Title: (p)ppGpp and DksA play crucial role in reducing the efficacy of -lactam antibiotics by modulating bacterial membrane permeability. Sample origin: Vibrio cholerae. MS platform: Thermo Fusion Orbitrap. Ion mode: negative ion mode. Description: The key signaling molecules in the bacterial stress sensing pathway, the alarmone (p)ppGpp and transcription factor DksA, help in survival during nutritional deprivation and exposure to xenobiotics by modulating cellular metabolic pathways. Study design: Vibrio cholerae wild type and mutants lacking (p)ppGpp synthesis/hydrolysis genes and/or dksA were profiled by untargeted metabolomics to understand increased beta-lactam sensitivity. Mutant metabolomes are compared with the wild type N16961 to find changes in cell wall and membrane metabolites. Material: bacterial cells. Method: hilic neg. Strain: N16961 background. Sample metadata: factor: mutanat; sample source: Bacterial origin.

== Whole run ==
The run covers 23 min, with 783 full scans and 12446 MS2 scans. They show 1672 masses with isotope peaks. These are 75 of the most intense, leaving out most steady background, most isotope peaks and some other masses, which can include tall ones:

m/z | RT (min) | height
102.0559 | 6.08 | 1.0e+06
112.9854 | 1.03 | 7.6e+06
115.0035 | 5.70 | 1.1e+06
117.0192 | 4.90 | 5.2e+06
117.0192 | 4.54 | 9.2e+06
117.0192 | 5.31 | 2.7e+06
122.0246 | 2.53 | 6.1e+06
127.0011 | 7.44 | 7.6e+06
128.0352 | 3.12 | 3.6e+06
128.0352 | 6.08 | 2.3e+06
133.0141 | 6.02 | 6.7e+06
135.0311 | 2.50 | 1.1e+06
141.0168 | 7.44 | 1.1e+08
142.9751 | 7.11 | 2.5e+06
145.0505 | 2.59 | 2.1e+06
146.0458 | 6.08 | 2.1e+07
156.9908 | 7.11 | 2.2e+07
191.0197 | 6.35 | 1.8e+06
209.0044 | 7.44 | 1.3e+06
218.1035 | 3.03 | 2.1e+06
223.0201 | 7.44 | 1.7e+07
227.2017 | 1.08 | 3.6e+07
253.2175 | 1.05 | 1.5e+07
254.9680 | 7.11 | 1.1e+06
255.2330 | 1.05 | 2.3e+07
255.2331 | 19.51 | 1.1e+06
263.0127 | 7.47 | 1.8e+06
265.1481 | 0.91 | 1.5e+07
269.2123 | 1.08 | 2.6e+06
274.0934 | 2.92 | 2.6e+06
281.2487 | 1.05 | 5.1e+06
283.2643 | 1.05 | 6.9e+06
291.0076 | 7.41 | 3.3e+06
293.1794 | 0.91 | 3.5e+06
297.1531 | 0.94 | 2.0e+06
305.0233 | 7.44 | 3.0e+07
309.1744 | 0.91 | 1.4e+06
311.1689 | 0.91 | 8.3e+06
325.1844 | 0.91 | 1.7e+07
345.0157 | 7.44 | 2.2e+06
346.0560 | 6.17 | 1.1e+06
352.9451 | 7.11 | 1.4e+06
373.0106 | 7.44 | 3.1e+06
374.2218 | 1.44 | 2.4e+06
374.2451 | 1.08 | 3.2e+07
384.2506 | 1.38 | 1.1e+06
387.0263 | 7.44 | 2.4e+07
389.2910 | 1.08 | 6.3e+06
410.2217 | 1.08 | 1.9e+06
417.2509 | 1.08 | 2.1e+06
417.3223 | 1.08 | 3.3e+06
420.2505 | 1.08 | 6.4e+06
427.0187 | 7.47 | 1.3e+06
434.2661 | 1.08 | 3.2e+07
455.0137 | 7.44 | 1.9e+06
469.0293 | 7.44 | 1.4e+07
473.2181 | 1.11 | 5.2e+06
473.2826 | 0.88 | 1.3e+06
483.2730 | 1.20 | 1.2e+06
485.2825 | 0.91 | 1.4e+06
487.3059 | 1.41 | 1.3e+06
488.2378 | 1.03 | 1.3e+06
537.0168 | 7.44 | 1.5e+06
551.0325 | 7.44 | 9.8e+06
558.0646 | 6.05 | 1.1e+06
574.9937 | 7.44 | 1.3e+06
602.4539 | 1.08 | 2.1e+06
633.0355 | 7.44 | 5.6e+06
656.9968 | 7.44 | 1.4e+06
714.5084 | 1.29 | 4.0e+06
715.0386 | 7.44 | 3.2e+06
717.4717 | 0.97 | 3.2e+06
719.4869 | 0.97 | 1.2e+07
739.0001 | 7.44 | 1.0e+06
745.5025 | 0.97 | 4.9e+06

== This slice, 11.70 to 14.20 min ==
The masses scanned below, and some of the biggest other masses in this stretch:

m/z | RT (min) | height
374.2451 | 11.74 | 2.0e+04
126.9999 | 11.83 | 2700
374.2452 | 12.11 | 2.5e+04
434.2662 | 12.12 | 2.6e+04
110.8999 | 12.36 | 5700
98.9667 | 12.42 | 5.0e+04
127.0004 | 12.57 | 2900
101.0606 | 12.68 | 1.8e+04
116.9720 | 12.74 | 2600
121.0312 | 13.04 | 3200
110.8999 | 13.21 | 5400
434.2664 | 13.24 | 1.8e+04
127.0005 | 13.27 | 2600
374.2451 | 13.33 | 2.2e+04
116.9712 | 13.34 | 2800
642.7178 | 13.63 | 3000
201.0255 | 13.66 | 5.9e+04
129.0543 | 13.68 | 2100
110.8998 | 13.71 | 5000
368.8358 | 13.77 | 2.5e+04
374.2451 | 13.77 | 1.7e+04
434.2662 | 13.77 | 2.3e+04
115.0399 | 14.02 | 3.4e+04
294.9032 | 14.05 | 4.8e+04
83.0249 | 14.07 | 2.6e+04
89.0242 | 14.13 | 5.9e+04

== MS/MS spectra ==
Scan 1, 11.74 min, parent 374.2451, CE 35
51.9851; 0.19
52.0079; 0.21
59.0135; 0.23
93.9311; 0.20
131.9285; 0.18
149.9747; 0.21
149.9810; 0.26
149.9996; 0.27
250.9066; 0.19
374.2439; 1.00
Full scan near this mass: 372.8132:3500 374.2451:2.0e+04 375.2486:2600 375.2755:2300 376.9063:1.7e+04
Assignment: Tentative composition C21H32N3O3-. This ion alone may not settle the call. Some main peaks are unassigned, so the spectrum may be mixed.

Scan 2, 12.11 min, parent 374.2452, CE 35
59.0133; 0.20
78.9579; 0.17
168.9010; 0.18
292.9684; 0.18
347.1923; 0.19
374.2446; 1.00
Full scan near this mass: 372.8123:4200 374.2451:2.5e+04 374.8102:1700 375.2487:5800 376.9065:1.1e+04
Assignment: Tentative composition C21H32N3O3-. This ion alone may not settle the call.

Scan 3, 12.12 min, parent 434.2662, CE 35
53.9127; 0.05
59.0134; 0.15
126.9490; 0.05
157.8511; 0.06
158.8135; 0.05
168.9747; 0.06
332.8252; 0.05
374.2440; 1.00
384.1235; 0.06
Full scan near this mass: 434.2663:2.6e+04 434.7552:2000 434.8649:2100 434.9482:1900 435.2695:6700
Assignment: Tentative composition C23H36N3O5-.
Peak formulas, by exact mass:
- m/z 59.0134 C2H3O2-
- m/z 374.2440 C21H32N3O3- loss of C2H4O2

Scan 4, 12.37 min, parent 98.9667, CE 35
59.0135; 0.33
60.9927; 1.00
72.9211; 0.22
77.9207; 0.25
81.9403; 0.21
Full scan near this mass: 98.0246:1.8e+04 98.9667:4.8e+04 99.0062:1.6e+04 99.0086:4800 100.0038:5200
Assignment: Losses from the precursor: NH3 to 81.9403. Formula: undetermined. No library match.

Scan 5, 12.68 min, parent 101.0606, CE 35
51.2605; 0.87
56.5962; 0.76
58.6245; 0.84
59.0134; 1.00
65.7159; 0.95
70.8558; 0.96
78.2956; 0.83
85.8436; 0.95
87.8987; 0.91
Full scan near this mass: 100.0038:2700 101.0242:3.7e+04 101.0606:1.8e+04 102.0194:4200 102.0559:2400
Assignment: Composition C5H9O2-; not identified further. This scan alone may not settle the call. Some main peaks are unassigned, so the spectrum may be mixed. The spectrum may be mixed.

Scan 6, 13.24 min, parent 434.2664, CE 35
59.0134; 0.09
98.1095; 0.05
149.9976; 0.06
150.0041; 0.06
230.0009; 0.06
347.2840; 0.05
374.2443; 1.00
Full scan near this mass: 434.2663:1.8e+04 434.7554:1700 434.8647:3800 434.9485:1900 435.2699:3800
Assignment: Tentative composition C23H36N3O5-.
Peak formulas, by exact mass:
- m/z 59.0134 C2H3O2-
- m/z 374.2443 C21H32N3O3- loss of C2H4O2

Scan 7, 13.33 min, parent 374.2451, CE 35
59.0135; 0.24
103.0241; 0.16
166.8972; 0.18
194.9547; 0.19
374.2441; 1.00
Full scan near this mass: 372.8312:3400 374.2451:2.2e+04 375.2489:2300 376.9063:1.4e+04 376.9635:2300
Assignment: Tentative composition C21H32N3O3-. This ion alone may not settle the call.

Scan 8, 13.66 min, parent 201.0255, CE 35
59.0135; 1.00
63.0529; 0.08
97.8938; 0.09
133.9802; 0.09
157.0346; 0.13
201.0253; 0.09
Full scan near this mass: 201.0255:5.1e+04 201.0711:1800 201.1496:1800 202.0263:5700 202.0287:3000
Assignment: Losses from the precursor: CO2 to 157.0346. Formula: undetermined. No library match.

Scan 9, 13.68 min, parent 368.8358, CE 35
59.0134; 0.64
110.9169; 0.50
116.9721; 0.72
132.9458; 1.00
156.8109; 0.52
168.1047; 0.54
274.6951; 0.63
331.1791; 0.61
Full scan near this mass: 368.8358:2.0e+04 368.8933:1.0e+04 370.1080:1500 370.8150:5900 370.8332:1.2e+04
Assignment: Likely inorganic or metal-containing ion.

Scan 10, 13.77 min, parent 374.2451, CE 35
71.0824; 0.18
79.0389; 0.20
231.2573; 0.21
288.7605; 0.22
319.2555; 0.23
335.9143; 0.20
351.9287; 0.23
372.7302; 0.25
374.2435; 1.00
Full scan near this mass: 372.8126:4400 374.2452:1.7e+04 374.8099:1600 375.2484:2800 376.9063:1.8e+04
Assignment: Tentative composition C21H32N3O3-. This ion alone may not settle the call. Some main peaks are unassigned, so the spectrum may be mixed.

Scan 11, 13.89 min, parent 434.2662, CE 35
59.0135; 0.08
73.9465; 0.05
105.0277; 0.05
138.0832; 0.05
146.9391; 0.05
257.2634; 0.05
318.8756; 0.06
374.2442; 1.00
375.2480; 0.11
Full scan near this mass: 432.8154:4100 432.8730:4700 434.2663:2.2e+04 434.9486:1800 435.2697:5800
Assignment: Tentative composition C23H36N3O5-. This scan alone may not settle the call.
Peak formulas, by exact mass:
- m/z 59.0135 C2H3O2-
- m/z 374.2442 C21H32N3O3- loss of C2H4O2

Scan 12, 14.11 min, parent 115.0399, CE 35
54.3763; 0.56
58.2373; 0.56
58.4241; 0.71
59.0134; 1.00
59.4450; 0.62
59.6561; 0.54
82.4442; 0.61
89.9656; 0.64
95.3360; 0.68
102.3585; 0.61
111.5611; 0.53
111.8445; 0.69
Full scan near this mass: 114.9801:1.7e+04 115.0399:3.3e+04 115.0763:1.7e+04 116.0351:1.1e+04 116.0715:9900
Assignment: Composition C5H7O3-; not identified further. This scan alone may not settle the call. Some main peaks are unassigned, so the spectrum may be mixed. The spectrum may be mixed.

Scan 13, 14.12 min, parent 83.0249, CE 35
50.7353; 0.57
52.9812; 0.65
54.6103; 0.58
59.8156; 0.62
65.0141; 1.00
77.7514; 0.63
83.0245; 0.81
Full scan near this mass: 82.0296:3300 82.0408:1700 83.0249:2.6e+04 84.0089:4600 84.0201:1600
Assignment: Composition C3H3N2O-; not identified further. This scan alone may not settle the call. Some main peaks are unassigned, so the spectrum may be mixed.

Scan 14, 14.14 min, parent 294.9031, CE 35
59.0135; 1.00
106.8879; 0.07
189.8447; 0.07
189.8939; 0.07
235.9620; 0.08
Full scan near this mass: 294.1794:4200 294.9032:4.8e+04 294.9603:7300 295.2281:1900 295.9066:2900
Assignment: Reads as salt cluster ion (C4H6O8ClK2-). This scan alone may not settle the call.

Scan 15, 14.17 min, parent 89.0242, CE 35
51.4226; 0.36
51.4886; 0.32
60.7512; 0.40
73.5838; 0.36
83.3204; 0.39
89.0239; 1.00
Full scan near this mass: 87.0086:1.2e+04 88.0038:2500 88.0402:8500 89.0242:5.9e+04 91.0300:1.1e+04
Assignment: Composition C3H5O3-; not identified further. May be an in-source fragment. Some main peaks are unassigned, so the spectrum may be mixed.

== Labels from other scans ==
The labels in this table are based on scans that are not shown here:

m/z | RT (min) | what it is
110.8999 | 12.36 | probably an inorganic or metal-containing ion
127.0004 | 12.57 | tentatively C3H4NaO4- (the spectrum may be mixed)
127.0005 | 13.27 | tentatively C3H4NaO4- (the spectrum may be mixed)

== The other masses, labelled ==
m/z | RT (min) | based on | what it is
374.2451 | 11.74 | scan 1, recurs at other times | tentatively C21H32N3O3- (the spectrum may be mixed) (perhaps background, or a peak's tail)
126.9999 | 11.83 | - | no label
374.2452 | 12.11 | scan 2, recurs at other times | tentatively C21H32N3O3- (perhaps background, or a peak's tail)
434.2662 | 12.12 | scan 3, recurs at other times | tentatively C23H36N3O5- (perhaps background, or a peak's tail)
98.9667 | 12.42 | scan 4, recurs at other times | no label (perhaps background, or a peak's tail)
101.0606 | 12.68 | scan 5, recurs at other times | probably C5H9O2- (the spectrum may be mixed) (perhaps background, or a peak's tail)
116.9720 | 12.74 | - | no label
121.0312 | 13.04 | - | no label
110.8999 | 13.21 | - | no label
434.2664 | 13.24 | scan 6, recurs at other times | tentatively C23H36N3O5- (perhaps background, or a peak's tail)
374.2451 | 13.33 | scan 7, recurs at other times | tentatively C21H32N3O3- (perhaps background, or a peak's tail)
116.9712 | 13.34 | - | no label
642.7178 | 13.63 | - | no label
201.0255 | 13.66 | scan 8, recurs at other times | no label (perhaps background, or a peak's tail)
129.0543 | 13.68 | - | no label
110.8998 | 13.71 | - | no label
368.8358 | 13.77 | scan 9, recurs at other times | probably an inorganic or metal-containing ion (perhaps background, or a peak's tail)
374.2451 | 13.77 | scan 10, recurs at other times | tentatively C21H32N3O3- (the spectrum may be mixed) (perhaps background, or a peak's tail)
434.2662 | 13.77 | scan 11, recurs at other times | tentatively C23H36N3O5- (perhaps background, or a peak's tail)
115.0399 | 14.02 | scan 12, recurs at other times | probably C5H7O3- (the spectrum may be mixed) (perhaps background, or a peak's tail)
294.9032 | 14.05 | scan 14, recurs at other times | probably a salt cluster ion (perhaps background, or a peak's tail)
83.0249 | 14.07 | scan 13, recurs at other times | probably C3H3N2O- (the spectrum may be mixed) (perhaps background, or a peak's tail)
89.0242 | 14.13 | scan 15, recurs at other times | probably C3H5O3- (the spectrum may be mixed) (perhaps background, or a peak's tail)